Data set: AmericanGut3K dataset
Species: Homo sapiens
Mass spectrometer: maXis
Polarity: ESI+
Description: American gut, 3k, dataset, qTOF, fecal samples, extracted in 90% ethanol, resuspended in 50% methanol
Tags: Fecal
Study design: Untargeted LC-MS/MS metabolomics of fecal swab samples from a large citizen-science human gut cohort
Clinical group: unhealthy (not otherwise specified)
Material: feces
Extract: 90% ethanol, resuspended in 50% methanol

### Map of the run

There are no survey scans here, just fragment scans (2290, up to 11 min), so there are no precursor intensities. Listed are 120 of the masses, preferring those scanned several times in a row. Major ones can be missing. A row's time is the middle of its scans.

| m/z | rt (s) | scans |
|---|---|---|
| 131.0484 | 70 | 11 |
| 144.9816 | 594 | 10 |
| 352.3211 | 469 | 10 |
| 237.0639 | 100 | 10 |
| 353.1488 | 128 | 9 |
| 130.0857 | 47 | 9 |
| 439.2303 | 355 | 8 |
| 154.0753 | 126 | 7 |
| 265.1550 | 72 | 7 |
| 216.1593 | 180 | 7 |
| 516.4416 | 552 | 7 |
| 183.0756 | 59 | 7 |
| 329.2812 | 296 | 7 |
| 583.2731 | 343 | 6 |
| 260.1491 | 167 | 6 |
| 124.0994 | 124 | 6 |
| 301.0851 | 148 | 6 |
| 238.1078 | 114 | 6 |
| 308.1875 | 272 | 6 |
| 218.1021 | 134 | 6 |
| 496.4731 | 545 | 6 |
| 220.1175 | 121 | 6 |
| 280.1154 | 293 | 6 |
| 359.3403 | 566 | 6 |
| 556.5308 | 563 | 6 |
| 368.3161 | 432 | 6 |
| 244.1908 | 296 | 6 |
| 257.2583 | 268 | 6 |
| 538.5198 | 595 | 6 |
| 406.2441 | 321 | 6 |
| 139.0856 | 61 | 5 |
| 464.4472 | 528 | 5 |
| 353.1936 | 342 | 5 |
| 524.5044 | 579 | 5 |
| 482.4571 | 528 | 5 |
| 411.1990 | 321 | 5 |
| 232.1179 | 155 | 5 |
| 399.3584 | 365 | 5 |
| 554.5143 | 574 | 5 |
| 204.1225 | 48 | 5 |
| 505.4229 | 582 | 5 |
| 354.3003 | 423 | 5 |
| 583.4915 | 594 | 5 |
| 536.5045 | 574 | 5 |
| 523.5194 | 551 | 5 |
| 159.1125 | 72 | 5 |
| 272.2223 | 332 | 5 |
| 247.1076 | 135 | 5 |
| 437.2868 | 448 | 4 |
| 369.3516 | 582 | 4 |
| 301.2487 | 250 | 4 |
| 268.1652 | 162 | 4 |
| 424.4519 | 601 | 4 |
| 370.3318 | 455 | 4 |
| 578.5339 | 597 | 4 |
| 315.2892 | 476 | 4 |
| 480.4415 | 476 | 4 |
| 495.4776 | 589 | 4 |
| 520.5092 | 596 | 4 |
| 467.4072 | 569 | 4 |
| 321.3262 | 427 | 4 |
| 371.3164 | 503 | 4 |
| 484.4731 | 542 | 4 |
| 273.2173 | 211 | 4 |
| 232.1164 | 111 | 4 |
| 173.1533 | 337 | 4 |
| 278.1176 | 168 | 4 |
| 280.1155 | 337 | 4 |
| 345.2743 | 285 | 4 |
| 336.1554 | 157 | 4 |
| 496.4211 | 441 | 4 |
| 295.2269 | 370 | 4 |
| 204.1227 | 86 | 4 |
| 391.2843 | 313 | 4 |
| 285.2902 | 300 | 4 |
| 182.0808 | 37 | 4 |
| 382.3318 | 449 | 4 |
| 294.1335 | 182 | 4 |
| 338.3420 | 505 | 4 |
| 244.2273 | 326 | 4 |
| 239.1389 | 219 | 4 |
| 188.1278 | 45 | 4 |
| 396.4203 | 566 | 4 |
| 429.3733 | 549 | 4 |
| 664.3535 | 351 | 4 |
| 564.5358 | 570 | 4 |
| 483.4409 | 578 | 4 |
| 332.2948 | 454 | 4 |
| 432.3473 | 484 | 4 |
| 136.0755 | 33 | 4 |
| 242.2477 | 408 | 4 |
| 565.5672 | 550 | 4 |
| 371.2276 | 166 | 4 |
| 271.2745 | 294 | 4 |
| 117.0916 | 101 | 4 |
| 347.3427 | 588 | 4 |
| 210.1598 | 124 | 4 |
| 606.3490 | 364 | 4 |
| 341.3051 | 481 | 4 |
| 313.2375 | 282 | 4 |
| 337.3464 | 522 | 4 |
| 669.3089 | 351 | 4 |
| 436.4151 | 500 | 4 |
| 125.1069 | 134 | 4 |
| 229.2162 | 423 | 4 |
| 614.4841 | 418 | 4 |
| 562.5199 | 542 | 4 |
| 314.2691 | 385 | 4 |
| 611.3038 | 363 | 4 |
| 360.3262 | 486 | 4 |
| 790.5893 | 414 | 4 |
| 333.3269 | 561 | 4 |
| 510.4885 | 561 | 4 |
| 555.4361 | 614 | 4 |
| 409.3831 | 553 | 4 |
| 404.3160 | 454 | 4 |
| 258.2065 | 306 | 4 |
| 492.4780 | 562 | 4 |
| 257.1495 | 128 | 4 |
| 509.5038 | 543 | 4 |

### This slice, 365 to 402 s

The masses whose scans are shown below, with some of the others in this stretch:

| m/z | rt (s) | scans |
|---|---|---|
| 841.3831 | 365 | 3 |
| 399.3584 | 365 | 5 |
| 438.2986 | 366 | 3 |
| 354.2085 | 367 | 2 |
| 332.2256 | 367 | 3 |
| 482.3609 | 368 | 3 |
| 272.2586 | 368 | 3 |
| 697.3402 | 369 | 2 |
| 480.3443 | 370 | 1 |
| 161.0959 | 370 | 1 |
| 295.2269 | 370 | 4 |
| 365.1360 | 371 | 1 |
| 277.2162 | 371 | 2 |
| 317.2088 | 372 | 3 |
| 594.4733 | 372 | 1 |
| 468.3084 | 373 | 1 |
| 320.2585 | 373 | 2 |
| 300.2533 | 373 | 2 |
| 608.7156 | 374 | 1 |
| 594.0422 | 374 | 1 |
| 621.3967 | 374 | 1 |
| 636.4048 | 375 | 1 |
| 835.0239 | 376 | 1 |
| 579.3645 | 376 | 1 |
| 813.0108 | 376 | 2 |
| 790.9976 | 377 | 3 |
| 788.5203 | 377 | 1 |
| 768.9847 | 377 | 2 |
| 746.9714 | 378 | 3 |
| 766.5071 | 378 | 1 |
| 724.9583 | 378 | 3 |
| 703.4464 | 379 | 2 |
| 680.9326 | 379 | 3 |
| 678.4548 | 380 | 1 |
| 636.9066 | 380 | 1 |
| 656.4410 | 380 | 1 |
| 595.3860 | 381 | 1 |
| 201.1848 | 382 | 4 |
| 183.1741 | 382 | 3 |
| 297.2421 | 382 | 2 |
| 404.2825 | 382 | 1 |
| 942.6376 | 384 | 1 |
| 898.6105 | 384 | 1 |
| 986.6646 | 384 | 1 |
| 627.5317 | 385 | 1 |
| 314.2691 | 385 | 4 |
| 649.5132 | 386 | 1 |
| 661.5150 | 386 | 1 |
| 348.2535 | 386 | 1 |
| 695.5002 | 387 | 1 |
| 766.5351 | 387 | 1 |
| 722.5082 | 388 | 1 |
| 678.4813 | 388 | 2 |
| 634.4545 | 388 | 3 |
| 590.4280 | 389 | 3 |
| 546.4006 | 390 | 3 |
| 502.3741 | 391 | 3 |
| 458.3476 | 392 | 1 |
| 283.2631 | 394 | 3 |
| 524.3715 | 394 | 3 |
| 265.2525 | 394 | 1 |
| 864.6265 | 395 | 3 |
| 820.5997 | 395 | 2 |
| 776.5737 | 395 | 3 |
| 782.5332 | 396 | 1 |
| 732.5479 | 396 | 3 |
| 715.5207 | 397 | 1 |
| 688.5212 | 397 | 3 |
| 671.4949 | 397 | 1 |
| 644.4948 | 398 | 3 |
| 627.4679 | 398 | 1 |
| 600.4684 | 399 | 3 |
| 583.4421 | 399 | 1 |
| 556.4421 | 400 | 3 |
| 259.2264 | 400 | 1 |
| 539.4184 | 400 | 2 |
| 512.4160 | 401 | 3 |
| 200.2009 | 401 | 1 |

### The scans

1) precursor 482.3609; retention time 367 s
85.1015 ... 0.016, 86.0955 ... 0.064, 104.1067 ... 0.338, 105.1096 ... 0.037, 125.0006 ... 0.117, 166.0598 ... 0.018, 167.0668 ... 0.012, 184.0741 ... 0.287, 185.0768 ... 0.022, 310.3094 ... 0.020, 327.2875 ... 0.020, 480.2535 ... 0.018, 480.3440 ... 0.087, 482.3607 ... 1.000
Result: Ion formula C24H53NO6P+; adduct and structure open. A better scan would help confirm this.

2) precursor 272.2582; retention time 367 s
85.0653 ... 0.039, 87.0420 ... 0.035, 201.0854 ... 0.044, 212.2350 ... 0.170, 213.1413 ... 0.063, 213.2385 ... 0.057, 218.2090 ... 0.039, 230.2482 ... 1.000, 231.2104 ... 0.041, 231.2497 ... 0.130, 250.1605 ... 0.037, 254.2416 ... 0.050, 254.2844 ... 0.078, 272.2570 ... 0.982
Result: Ion formula C16H34NO2+; adduct and structure open. A better scan would help confirm this.

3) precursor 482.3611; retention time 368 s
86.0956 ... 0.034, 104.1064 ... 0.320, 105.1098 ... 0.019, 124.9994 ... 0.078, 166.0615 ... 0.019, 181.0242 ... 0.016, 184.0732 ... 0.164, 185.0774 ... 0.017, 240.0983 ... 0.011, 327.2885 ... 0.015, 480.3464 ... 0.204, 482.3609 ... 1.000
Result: Probably LPC O-16:0, C24H52NO6P, as [M+H]+.
Peaks:
86.0956 C5H12N+
104.1064 C5H14NO+
124.9994 C2H6O4P+
166.0615 C5H13NO3P+
184.0732 C5H15NO4P+
327.2885 C20H39O3+
482.3609 C24H53NO6P+ precursor

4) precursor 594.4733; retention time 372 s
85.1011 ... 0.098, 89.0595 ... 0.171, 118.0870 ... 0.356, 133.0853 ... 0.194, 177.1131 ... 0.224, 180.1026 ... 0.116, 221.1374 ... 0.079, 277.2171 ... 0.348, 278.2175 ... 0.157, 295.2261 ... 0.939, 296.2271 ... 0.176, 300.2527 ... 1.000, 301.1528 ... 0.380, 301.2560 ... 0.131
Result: Tentative composition C35H64NO6+.
Ranked candidates for C35H60O6 [M+NH4]+:
Daucosterol, CCC(CCC(C)C1CCC2C3CC=C4CC(OC5OC(CO)C(O)C(O)C5O)CCC4(C)C3CCC12C)C(C)C, p=0.07
Schottenol glucoside, CCC(CCC(C)C1CCC2C3=CCC4CC(OC5OC(CO)C(O)C(O)C5O)CCC4(C)C3CCC21C)C(C)C, p=0.04
something else, p=0.89
Peaks:
85.1011 C6H13+
295.2261 C18H31O3+
300.2527 C17H34NO3+

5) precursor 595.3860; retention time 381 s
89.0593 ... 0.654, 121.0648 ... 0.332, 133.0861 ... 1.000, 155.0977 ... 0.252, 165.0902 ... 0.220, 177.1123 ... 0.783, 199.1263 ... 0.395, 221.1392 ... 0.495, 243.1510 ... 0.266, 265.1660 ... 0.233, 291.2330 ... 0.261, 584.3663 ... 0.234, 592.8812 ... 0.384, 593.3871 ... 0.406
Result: Fragments with one fitting formula: 133.0861 C6H13O3+, 121.0648 C8H9O+, 89.0593 C4H9O2+.

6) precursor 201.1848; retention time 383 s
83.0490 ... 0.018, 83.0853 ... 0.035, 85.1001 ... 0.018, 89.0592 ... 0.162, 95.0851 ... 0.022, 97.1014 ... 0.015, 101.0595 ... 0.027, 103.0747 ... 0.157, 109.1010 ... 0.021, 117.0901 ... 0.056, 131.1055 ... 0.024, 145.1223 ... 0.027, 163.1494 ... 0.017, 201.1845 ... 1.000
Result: Ion C12H25O2+, likely [M+H]+ of C12H24O2; structure open.
Peaks:
83.0490 C5H7O+
83.0853 C6H11+
85.1001 C6H13+
95.0851 C7H11+
97.1014 C7H13+
101.0595 C5H9O2+
103.0747 C5H11O2+ (loss of C7H14)
109.1010 C8H13+
117.0901 C6H13O2+ (loss of C6H12)
131.1055 C7H15O2+ (loss of C5H10)
145.1223 C8H17O2+ (loss of C4H8)
201.1845 C12H25O2+ precursor

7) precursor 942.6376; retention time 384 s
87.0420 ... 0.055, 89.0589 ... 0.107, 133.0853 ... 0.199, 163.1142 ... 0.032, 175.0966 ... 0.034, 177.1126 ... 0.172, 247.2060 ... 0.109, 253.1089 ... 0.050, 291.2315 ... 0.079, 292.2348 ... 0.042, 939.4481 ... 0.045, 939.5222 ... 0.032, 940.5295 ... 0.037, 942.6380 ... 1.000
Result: Fragments with one fitting formula: 133.0853 C6H13O3+, 89.0589 C4H9O2+.

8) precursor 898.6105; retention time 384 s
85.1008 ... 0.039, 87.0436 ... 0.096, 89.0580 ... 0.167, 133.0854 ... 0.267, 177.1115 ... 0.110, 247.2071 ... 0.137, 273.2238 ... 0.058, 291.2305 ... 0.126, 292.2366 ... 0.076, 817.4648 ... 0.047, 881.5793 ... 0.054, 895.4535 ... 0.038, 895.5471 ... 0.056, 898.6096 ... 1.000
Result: Tentative composition C45H88NO16+. A better scan would help confirm this.

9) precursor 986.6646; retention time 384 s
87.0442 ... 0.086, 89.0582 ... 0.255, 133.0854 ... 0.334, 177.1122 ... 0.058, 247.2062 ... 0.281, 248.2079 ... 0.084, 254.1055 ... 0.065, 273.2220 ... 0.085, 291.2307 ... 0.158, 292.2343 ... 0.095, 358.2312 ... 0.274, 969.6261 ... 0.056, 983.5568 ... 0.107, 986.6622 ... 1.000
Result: Tentative composition C49H96NO18+. A better scan would help confirm this.

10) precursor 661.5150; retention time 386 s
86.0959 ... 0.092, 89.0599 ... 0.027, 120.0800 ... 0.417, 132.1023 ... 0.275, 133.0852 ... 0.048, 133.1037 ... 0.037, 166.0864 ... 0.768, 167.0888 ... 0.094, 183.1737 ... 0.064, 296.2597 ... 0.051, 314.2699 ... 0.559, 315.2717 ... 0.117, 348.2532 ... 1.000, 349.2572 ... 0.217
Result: Fragments with one fitting formula: 120.0800 C8H10N+, 86.0959 C5H12N+.

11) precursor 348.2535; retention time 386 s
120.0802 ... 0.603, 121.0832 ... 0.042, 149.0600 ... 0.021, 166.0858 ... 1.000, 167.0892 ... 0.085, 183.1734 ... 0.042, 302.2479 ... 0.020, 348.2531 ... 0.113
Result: Neutral formula C21H33NO3 ([M+H]+); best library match N-Dodecanoylphenylalanine, SMILES CCCCCCCCCCCC(=O)NC(Cc1ccccc1)C(=O)O. Branching and double-bond position are not determined by this spectrum.
Peaks:
120.0802 C8H10N+
149.0600 C9H9O2+
166.0858 C9H12NO2+
183.1734 C12H23O+
302.2479 C20H32NO+ (loss of CH2O2)
348.2531 C21H34NO3+ precursor

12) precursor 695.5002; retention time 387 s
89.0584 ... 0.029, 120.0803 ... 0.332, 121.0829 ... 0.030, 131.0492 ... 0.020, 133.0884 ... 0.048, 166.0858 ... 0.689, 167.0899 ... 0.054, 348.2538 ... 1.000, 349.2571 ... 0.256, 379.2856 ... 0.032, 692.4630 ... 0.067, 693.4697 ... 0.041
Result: Appears at about the same time as scan 11, and together they fit one molecule, C21H33NO3, as [M+H]+ there and [2M+H]+ here. The ion is then C42H67N2O6+.
Peaks:
120.0803 C8H10N+
166.0858 C9H12NO2+
348.2538 C24H32N2+•

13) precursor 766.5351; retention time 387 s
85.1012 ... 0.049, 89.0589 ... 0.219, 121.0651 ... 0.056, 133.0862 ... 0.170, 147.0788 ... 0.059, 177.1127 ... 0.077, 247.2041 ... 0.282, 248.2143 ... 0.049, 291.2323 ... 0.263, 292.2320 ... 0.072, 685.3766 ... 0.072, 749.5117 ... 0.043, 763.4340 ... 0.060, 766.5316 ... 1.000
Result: Tentative composition C39H76NO13+.
Ranked candidates for C39H72O13 [M+NH4]+:
CCCCCCCCCc1ccc(OCCOCCOCCOCCOCCOCCOCCOCCOCCOCCOCCOCCO)cc1, p=0.48
something else, p=0.52
Peaks:
85.1012 C6H13+
89.0589 C4H9O2+
121.0651 C8H9O+
133.0862 C6H13O3+
247.2041 C17H27O+
766.5316 C39H76NO13+ precursor

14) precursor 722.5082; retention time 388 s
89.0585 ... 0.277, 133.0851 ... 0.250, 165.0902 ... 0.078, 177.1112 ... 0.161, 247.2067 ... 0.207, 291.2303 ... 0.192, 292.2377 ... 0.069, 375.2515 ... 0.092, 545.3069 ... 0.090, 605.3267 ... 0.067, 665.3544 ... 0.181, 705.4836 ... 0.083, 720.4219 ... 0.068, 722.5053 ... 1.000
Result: Tentatively CCCCCCCCCc1ccc(OCCOCCOCCOCCOCCOCCOCCOCCOCCOCCOCCO)cc1 or a related isomer (C37H68O12, [M+NH4]+).

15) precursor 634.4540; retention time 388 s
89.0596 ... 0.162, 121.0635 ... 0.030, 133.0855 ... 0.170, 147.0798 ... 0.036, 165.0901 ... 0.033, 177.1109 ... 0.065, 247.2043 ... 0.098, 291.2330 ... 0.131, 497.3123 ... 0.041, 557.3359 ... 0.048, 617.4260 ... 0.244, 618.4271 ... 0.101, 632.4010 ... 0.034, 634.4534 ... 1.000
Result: Tentatively Nonoxynol-9, CCCCCCCCCc1ccc(OCCOCCOCCOCCOCCOCCOCCOCCOCCO)cc1 (C33H60O10, [M+NH4]+).
Ranked candidates for C33H60O10 [M+NH4]+:
Nonoxynol-9, CCCCCCCCCc1ccc(OCCOCCOCCOCCOCCOCCOCCOCCOCCO)cc1, p=0.51
CCC(C)CCC(CC)c1ccc(OCCOCCOCCOCCOCCOCCOCCOCCOCCO)cc1, p=0.07
CCC(C)CC(C)(CC)c1ccc(OCCOCCOCCOCCOCCOCCOCCOCCOCCO)cc1, p=0.06
CCCCCCC(C)(C)c1ccc(OCCOCCOCCOCCOCCOCCOCCOCCOCCO)cc1, p=0.05
something else, p=0.31
Peaks:
89.0596 C4H9O2+
121.0635 C8H9O+
133.0855 C6H13O3+
147.0798 C10H11O+
165.0901 C10H13O2+
177.1109 C8H17O4+
247.2043 C17H27O+
617.4260 C33H61O10+ (loss of NH3)
634.4534 C33H64NO10+ precursor

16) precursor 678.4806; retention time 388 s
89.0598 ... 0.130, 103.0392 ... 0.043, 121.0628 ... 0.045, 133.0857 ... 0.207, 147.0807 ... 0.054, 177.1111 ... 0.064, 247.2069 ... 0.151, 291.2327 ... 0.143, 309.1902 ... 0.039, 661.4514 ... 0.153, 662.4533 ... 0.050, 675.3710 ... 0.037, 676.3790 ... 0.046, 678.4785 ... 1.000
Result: Ion C35H68NO11+, likely [M+NH4]+ of C35H64O11; structure open. A better scan would help confirm this.
Ranked candidates for C35H64O11 [M+NH4]+:
CCCCCCCCCc1ccc(OCCOCCOCCOCCOCCOCCOCCOCCOCCOCCO)cc1, p=0.35
CC(C)CCCCCCc1ccc(OCCOCCOCCOCCOCCOCCOCCOCCOCCOCCO)cc1, p=0.06
CCCCCCCCCc1ccccc1OCCOCCOCCOCCOCCOCCOCCOCCOCCOCCO, p=0.05
something else, p=0.54
Peaks:
89.0598 C4H9O2+
103.0392 C4H7O3+
133.0857 C6H13O3+
147.0807 C10H11O+
177.1111 C8H17O4+
309.1902 C14H29O7+
661.4514 C35H65O11+ (loss of NH3)
678.4785 C35H68NO11+ precursor

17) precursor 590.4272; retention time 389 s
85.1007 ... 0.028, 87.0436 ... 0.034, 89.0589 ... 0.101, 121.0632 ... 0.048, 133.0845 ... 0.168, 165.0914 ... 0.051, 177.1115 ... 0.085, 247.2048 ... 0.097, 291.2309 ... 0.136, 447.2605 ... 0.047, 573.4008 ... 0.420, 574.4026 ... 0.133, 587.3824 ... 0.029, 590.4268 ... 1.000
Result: Ion formula C31H60NO9+; adduct and structure open. A better scan would help confirm this.

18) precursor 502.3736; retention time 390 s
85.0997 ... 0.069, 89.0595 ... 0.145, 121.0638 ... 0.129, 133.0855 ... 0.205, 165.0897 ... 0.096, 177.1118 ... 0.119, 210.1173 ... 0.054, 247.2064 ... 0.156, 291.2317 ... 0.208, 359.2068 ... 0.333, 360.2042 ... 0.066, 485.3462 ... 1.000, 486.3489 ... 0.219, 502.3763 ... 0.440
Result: Ion C27H52NO7+, likely [M+NH4]+ of C27H48O7; structure open.
Ranked candidates for C27H48O7 [M+NH4]+:
CCCCCCC(C)(C)c1ccc(OCCOCCOCCOCCOCCOCCO)cc1, p=0.13
CCCCCCCCCc1ccc(OCCOCCOCCOCCOCCOCCO)cc1, p=0.12
something else, p=0.75
Peaks:
121.0638 C8H9O+
165.0897 C10H13O2+
485.3462 C27H49O7+ (loss of NH3)
502.3763 C27H52NO7+ precursor

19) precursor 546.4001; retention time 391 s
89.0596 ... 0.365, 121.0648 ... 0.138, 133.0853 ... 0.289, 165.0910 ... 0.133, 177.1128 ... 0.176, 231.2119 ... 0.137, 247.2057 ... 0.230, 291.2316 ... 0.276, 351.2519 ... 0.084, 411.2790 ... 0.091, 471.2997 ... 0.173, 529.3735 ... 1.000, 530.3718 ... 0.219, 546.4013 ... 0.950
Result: Ion C29H56NO8+, likely [M+NH4]+ of C29H52O8; structure open.
Ranked candidates for C29H52O8 [M+NH4]+:
CCCCCCC(C)(C)c1ccc(OCCOCCOCCOCCOCCOCCOCCO)cc1, p=0.21
CCCCCCCCCc1ccc(OCCOCCOCCOCCOCCOCCOCCO)cc1, p=0.12
something else, p=0.67
Peaks:
121.0648 C8H9O+
165.0910 C10H13O2+
247.2057 C17H27O+
291.2316 C19H31O2+
529.3735 C29H53O8+ (loss of NH3)
546.4013 C29H56NO8+ precursor

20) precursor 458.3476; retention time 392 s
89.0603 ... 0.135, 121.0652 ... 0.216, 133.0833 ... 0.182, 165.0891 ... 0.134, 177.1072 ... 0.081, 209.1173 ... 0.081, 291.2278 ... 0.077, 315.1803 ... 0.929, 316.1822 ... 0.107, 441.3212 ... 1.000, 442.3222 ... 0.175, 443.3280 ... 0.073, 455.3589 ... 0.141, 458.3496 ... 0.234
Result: Ion C25H48NO6+, likely [M+NH4]+ of C25H44O6; structure open. A better scan would help confirm this.
Ranked candidates for C25H44O6 [M+NH4]+:
CCCCCCC(C)(C)c1ccc(OCCOCCOCCOCCOCCO)cc1, p=0.37
CCCCCCCCCc1ccc(OCCOCCOCCOCCOCCO)cc1, p=0.05
CCCCCC(C)(CC)c1ccc(OCCOCCOCCOCCOCCO)cc1, p=0.03
something else, p=0.55
Peaks:
121.0652 C8H9O+
209.1173 C12H17O3+
315.1803 C16H27O6+
441.3212 C25H45O6+ (loss of NH3)
458.3496 C25H48NO6+ precursor

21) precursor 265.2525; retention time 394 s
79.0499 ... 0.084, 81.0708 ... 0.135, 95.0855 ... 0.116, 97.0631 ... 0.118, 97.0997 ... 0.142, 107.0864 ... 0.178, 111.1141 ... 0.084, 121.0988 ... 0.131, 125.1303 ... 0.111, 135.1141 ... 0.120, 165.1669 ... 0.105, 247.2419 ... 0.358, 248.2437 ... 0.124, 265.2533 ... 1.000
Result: Ion formula C18H33O+; adduct and structure open.

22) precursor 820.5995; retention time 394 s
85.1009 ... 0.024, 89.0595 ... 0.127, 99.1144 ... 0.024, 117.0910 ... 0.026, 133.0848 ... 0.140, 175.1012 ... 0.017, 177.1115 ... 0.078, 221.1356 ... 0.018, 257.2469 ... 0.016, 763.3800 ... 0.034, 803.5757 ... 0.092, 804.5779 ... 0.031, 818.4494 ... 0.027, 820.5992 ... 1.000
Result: Tentatively CCCCCCCCCCCCOCCOCCOCCOCCOCCOCCOCCOCCOCCOCCOCCOCCOCCOCCO or a related isomer (C40H82O15, [M+NH4]+). A better scan would help confirm this.
Peaks:
85.1009 C6H13+
89.0595 C4H9O2+
117.0910 C6H13O2+
133.0848 C6H13O3+
177.1115 C8H17O4+
257.2469 C16H33O2+
820.5992 C40H86NO15+ precursor

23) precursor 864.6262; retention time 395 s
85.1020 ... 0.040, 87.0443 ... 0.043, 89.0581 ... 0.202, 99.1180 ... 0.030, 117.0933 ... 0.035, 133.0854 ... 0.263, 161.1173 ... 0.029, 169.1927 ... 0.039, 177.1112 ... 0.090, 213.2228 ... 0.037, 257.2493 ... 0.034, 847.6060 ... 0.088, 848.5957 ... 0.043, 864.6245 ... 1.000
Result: Tentative composition C42H90NO16+. A better scan would help confirm this.

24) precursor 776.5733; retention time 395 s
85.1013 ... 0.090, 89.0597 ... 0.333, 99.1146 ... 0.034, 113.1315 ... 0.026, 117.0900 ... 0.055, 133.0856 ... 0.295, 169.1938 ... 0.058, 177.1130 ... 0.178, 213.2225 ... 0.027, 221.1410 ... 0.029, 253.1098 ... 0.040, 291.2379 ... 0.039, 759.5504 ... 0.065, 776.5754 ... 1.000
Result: Fragments with one fitting formula: 169.1938 C12H25+, 133.0856 C6H13O3+, 113.1315 C8H17+, 89.0597 C4H9O2+, 85.1013 C6H13+.

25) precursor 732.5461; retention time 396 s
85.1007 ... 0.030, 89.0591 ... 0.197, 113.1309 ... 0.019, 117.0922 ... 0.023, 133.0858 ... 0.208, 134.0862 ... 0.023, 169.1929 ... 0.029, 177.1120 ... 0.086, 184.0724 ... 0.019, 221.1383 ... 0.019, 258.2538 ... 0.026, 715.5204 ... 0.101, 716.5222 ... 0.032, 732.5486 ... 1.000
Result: Tentatively CCCCCCCCCCCCOCCOCCOCCOCCOCCOCCOCCOCCOCCOCCOCCOCCO or a related isomer (C36H74O13, [M+NH4]+). Likely class: Organooxygen compounds.
Ranked candidates for C36H74O13 [M+NH4]+:
CCCCCCCCCCCCOCCOCCOCCOCCOCCOCCOCCOCCOCCOCCOCCOCCO, p=0.42
something else, p=0.58
Peaks:
85.1007 C6H13+
89.0591 C4H9O2+
133.0858 C6H13O3+
177.1120 C8H17O4+
221.1383 C10H21O5+
715.5204 C36H75O13+ (loss of NH3)
732.5486 C36H78NO13+ precursor

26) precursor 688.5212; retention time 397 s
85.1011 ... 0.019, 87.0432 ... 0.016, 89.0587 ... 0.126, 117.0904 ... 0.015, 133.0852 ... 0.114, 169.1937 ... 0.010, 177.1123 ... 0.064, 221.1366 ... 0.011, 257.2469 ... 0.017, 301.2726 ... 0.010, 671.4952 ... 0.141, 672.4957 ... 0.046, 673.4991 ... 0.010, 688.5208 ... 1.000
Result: Ion C34H74NO12+, likely [M+NH4]+ of C34H70O12; structure open.
Ranked candidates for C34H70O12 [M+NH4]+:
CCCCCCCCCCCCOCCOCCOCCOCCOCCOCCOCCOCCOCCOCCOCCO, p=0.48
something else, p=0.52
Peaks:
85.1011 C6H13+
87.0432 C4H7O2+
89.0587 C4H9O2+
117.0904 C6H13O2+
133.0852 C6H13O3+
169.1937 C12H25+
177.1123 C8H17O4+
257.2469 C16H33O2+
301.2726 C18H37O3+
688.5208 C34H74NO12+ precursor

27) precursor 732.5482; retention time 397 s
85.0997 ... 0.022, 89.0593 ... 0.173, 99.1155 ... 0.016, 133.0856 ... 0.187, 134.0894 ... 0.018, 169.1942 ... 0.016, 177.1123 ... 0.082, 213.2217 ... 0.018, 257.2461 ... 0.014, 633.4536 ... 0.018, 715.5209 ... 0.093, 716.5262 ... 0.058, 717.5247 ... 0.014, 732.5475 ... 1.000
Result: Tentatively CCCCCCCCCCCCOCCOCCOCCOCCOCCOCCOCCOCCOCCOCCOCCOCCO or a related isomer (C36H74O13, [M+NH4]+).
Ranked candidates for C36H74O13 [M+NH4]+:
CCCCCCCCCCCCOCCOCCOCCOCCOCCOCCOCCOCCOCCOCCOCCOCCO, p=0.42
something else, p=0.58
Peaks:
89.0593 C4H9O2+
99.1155 C7H15+
133.0856 C6H13O3+
169.1942 C12H25+
177.1123 C8H17O4+
257.2461 C16H33O2+
633.4536 C34H65O10+
732.5475 C36H78NO13+ precursor

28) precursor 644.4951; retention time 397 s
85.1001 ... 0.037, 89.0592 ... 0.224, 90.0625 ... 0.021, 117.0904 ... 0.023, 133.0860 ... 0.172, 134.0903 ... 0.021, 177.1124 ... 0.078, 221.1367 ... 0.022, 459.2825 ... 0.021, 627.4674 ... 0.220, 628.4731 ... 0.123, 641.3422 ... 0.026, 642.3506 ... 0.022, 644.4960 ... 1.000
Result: Tentatively CCCCCCCCCCCCOCCOCCOCCOCCOCCOCCOCCOCCOCCOCCO or a related isomer (C32H66O11, [M+NH4]+).
Peaks:
85.1001 C6H13+
89.0592 C4H9O2+
117.0904 C6H13O2+
133.0860 C6H13O3+
177.1124 C8H17O4+
221.1367 C10H21O5+
627.4674 C32H67O11+ (loss of NH3)
644.4960 C32H70NO11+ precursor

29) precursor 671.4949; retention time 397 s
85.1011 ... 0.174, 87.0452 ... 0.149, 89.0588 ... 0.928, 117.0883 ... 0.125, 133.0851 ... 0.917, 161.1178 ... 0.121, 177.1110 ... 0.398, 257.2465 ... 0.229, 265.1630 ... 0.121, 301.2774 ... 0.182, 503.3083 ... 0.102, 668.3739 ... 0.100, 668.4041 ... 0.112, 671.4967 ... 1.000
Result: Comes out with scan 26, and the two masses fit one molecule, C34H70O12, as [M+NH4]+ there and [M+H]+ here. Going by this scan only: Fragments with one fitting formula: 89.0588 C4H9O2+, 85.1011 C6H13+.

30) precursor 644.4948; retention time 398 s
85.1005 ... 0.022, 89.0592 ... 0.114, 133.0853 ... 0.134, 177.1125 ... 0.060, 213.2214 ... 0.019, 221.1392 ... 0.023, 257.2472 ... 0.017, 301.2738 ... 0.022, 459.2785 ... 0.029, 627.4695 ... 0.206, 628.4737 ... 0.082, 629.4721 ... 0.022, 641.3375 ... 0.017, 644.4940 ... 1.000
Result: Tentative composition C32H70NO11+. A better scan would help confirm this.
Peaks:
85.1005 C6H13+
89.0592 C4H9O2+
133.0853 C6H13O3+
177.1125 C8H17O4+
213.2214 C14H29O+
257.2472 C16H33O2+
301.2738 C18H37O3+
459.2785 C20H43O11+
644.4940 C32H70NO11+ precursor

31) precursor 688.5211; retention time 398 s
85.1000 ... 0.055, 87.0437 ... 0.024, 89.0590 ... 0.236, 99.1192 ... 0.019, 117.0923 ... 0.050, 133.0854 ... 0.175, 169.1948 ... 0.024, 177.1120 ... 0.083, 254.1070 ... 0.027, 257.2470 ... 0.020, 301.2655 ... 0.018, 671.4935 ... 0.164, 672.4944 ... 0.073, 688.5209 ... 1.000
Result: Ion C34H74NO12+, likely [M+NH4]+ of C34H70O12; structure open.
Ranked candidates for C34H70O12 [M+NH4]+:
CCCCCCCCCCCCOCCOCCOCCOCCOCCOCCOCCOCCOCCOCCOCCO, p=0.48
something else, p=0.52
Peaks:
85.1000 C6H13+
87.0437 C4H7O2+
89.0590 C4H9O2+
133.0854 C6H13O3+
169.1948 C12H25+
177.1120 C8H17O4+
257.2470 C16H33O2+
671.4935 C34H71O12+ (loss of NH3)
688.5209 C34H74NO12+ precursor

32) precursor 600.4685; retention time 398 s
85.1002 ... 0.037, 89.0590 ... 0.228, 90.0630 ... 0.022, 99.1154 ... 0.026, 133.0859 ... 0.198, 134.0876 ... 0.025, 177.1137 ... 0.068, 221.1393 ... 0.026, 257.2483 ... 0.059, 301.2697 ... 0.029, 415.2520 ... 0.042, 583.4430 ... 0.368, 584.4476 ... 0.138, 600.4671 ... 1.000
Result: Ion formula C30H66NO10+; adduct and structure open. A better scan would help confirm this.
Peaks:
85.1002 C6H13+
89.0590 C4H9O2+
133.0859 C6H13O3+
177.1137 C11H15NO+•
415.2520 C18H39O10+
600.4671 C30H66NO10+ precursor

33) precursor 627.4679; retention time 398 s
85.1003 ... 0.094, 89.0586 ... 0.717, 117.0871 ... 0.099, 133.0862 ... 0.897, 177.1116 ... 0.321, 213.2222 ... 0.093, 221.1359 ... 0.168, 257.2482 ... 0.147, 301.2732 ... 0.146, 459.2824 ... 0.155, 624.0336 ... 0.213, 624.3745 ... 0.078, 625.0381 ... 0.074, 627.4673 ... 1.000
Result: Comes out with scan 28, and the two masses fit one molecule, C32H66O11, as [M+NH4]+ there and [M+H]+ here. Tentatively CCCCCCCCCCCCOCCOCCOCCOCCOCCOCCOCCOCCOCCOCCO or a related isomer (C32H66O11, [M+H]+). A better scan would help confirm this.
Ranked candidates for C32H66O11 [M+H]+:
CCCCCCCCCCCCOCCOCCOCCOCCOCCOCCOCCOCCOCCOCCO, p=0.34
something else, p=0.66
Peaks:
85.1003 C6H13+
89.0586 C4H9O2+
133.0862 C6H13O3+
177.1116 C8H17O4+
301.2732 C18H37O3+
627.4673 C32H67O11+ precursor

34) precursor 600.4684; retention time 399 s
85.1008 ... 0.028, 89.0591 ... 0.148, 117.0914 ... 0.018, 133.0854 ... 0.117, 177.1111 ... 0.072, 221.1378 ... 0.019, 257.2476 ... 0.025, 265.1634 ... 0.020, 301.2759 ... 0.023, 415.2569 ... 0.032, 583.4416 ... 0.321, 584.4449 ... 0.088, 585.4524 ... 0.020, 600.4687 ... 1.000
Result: Tentatively Polidocanol, CCCCCCCCCCCCOCCOCCOCCOCCOCCOCCOCCOCCOCCO or a related isomer (C30H62O10, [M+NH4]+).
Peaks:
85.1008 C6H13+
89.0591 C4H9O2+
117.0914 C6H13O2+
133.0854 C6H13O3+
177.1111 C8H17O4+
221.1378 C10H21O5+
257.2476 C16H33O2+
265.1634 C12H25O6+
583.4416 C30H63O10+ (loss of NH3)
600.4687 C30H66NO10+ precursor

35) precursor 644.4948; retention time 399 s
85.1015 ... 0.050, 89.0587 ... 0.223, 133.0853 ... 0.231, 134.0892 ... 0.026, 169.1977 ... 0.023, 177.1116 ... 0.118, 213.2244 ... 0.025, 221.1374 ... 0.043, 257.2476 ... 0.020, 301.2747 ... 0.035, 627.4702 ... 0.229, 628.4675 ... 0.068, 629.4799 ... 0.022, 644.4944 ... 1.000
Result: Tentatively CCCCCCCCCCCCOCCOCCOCCOCCOCCOCCOCCOCCOCCOCCO or a related isomer (C32H66O11, [M+NH4]+).
Peaks:
85.1015 C6H13+
89.0587 C4H9O2+
133.0853 C6H13O3+
177.1116 C8H17O4+
221.1374 C10H21O5+
257.2476 C16H33O2+
301.2747 C21H35N+•
644.4944 C32H70NO11+ precursor

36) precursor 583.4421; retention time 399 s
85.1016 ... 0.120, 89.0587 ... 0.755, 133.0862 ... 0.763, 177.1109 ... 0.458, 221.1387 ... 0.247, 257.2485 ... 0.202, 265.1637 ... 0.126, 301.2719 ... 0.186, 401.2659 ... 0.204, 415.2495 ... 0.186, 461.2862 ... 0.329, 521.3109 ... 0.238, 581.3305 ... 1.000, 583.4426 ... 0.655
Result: Appears at about the same time as scan 34, and together they fit one molecule, C30H62O10, as [M+NH4]+ there and [M+H]+ here. So this ion is probably C30H63O10+.

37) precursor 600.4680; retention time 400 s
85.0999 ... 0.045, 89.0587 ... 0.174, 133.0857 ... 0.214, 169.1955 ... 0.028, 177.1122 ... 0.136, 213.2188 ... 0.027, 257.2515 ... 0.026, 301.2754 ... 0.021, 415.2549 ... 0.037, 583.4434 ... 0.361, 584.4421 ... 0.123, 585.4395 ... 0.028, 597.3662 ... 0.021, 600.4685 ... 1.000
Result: Ion formula C30H66NO10+; adduct and structure open. A better scan would help confirm this.
Peaks:
85.0999 C6H13+
89.0587 C4H9O2+
133.0857 C6H13O3+
169.1955 C12H25+
177.1122 C8H17O4+
600.4685 C30H66NO10+ precursor

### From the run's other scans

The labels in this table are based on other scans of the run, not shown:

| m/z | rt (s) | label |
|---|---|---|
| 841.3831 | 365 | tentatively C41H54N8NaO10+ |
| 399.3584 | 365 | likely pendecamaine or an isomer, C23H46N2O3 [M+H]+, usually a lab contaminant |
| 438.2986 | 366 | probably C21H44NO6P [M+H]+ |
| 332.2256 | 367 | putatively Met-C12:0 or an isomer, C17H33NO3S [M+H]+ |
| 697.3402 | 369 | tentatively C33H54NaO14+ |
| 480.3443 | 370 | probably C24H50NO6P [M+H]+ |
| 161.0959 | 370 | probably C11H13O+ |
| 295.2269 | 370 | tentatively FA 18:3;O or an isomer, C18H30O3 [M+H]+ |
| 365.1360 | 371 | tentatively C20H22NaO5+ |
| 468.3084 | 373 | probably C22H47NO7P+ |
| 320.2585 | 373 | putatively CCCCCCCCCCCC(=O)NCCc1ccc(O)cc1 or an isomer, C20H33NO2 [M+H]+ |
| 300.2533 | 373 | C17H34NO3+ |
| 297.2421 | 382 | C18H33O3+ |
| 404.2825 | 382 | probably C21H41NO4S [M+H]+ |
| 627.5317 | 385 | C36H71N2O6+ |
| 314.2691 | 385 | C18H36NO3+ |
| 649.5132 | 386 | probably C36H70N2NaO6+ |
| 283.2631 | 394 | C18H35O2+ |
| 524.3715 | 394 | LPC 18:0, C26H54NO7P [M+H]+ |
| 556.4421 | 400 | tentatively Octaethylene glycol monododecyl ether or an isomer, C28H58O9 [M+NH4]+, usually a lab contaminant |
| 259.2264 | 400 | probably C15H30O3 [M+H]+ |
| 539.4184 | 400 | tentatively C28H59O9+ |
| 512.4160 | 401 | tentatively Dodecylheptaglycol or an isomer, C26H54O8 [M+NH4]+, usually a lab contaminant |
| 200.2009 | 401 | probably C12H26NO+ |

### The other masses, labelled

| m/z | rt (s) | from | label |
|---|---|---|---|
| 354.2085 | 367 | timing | probably [M+Na]+ of the molecule that gives 332.2256 (putatively Met-C12:0 or an isomer) |
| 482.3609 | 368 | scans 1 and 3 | likely LPC O-16:0, C24H52NO6P [M+H]+ |
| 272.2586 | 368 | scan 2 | probably C16H34NO2+ |
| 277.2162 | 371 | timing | probably [M+H-H2O]+ of the molecule that gives 295.2269 (tentatively FA 18:3;O or an isomer) |
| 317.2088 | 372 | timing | probably [M+Na]+ of the molecule that gives 295.2269 (tentatively FA 18:3;O or an isomer) |
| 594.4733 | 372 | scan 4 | tentatively C35H64NO6+ |
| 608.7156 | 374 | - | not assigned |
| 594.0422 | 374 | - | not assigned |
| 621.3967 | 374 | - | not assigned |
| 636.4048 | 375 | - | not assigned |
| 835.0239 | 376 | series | likely an ethoxylated polymer, one of a series 44.026 Da apart in neutral mass |
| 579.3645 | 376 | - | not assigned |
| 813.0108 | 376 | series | likely an ethoxylated polymer, one of a series 44.026 Da apart in neutral mass |
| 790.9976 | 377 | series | likely an ethoxylated polymer, one of a series 44.026 Da apart in neutral mass |
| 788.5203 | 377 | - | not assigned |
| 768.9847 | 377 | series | likely an ethoxylated polymer, one of a series 44.026 Da apart in neutral mass |
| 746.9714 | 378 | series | likely an ethoxylated polymer, one of a series 44.026 Da apart in neutral mass |
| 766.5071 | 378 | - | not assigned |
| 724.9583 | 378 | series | likely an ethoxylated polymer, one of a series 44.026 Da apart in neutral mass |
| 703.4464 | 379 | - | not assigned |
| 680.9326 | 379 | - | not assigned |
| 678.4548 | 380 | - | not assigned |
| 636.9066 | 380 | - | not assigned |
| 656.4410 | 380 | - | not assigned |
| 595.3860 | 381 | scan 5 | not assigned |
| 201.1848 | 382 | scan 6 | probably C12H24O2 [M+H]+ |
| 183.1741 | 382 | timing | probably [M+H-H2O]+ of the molecule that gives 201.1848 (C12H24O2) |
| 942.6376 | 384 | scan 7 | not assigned |
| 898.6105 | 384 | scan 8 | tentatively C45H88NO16+ |
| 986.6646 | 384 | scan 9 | tentatively C49H96NO18+ |
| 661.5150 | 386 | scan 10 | not assigned |
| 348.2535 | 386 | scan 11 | putatively N-Dodecanoylphenylalanine or an isomer, C21H33NO3 [M+H]+ |
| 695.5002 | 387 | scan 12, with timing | probably [2M+H]+ of the molecule that gives 348.2535 (putatively N-Dodecanoylphenylalanine or an isomer) |
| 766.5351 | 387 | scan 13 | tentatively C39H76NO13+, in a PEG-type series, so probably a contaminant |
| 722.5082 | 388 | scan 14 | tentatively CCCCCCCCCc1ccc(OCCOCCOCCOCCOCCOCCOCCOCCOCCOCCOCCO)cc1 or an isomer, C37H68O12 [M+NH4]+, usually a lab contaminant |
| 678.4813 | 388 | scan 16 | probably C35H64O11 [M+NH4]+, in a PEG-type series, so probably a contaminant |
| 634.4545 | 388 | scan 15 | tentatively Nonoxynol-9, C33H60O10 [M+NH4]+, usually a lab contaminant |
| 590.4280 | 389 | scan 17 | probably C31H60NO9+, in a PEG-type series, so probably a contaminant |
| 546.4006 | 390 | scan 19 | probably C29H52O8 [M+NH4]+, in a PEG-type series, so probably a contaminant |
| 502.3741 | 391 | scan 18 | probably C27H48O7 [M+NH4]+, in a PEG-type series, so probably a contaminant |
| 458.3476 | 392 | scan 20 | probably C25H44O6 [M+NH4]+, in a PEG-type series, so probably a contaminant |
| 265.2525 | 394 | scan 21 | probably C18H33O+ |
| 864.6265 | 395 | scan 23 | tentatively C42H90NO16+, in a PEG-type series, so probably a contaminant |
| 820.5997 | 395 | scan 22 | tentatively CCCCCCCCCCCCOCCOCCOCCOCCOCCOCCOCCOCCOCCOCCOCCOCCOCCOCCO or an isomer, C40H82O15 [M+NH4]+, usually a lab contaminant |
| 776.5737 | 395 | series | likely an ethoxylated polymer, one of a series 44.026 Da apart in neutral mass |
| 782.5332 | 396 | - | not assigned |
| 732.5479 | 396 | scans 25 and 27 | tentatively CCCCCCCCCCCCOCCOCCOCCOCCOCCOCCOCCOCCOCCOCCOCCOCCO or an isomer, C36H74O13 [M+NH4]+, usually a lab contaminant |
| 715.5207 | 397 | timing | probably [M+H]+ of the molecule that gives 732.5479 (C36H74O13), usually a lab contaminant |
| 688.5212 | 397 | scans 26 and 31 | probably C34H70O12 [M+NH4]+, in a PEG-type series, so probably a contaminant |
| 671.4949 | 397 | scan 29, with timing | probably [M+H]+ of the molecule that gives 688.5212 (C34H70O12), in a PEG-type series, so probably a contaminant |
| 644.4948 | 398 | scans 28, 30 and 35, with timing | probably [M+NH4]+ of the molecule that gives 627.4679 (tentatively CCCCCCCCCCCCOCCOCCOCCOCCOCCOCCOCCOCCOCCOCCO or an isomer), usually a lab contaminant |
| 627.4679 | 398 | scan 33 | tentatively CCCCCCCCCCCCOCCOCCOCCOCCOCCOCCOCCOCCOCCOCCO or an isomer, C32H66O11 [M+H]+, usually a lab contaminant |
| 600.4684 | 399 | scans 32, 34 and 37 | tentatively Polidocanol or an isomer, C30H62O10 [M+NH4]+, usually a lab contaminant |
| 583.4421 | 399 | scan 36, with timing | probably [M+H]+ of the molecule that gives 600.4684 (tentatively Polidocanol or an isomer), usually a lab contaminant |

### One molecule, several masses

- At 367 s, 2 masses probably come from one molecule, putatively Met-C12:0 or an isomer (C17H33NO3S): 332.2256 [M+H]+ and 354.2085 [M+Na]+.
- At 370 s, 3 masses probably come from one molecule, tentatively FA 18:3;O or an isomer (C18H30O3): 295.2269 [M+H]+, 317.2088 [M+Na]+ and 277.2162 [M+H-H2O]+.
- At 382 s, 2 masses probably come from one molecule, C12H24O2: 201.1848 [M+H]+ and 183.1741 [M+H-H2O]+.
- At 386 s, 2 masses probably come from one molecule, putatively N-Dodecanoylphenylalanine or an isomer (C21H33NO3): 348.2535 [M+H]+ and 695.5002 [2M+H]+.
- At 396 s, 2 masses probably come from one molecule, tentatively CCCCCCCCCCCCOCCOCCOCCOCCOCCOCCOCCOCCOCCOCCOCCOCCO or an isomer (C36H74O13), usually a lab contaminant: 732.5479 [M+NH4]+ and 715.5207 [M+H]+.
- At 397 s, 2 masses probably come from one molecule, C34H70O12, in a PEG-type series, so probably a contaminant: 688.5212 [M+NH4]+ and 671.4949 [M+H]+.
- At 398 s, 2 masses probably come from one molecule, tentatively CCCCCCCCCCCCOCCOCCOCCOCCOCCOCCOCCOCCOCCOCCO or an isomer (C32H66O11), usually a lab contaminant: 627.4679 [M+H]+ and 644.4948 [M+NH4]+.
- At 399 s, 2 masses probably come from one molecule, tentatively Polidocanol or an isomer (C30H62O10), usually a lab contaminant: 600.4684 [M+NH4]+ and 583.4421 [M+H]+.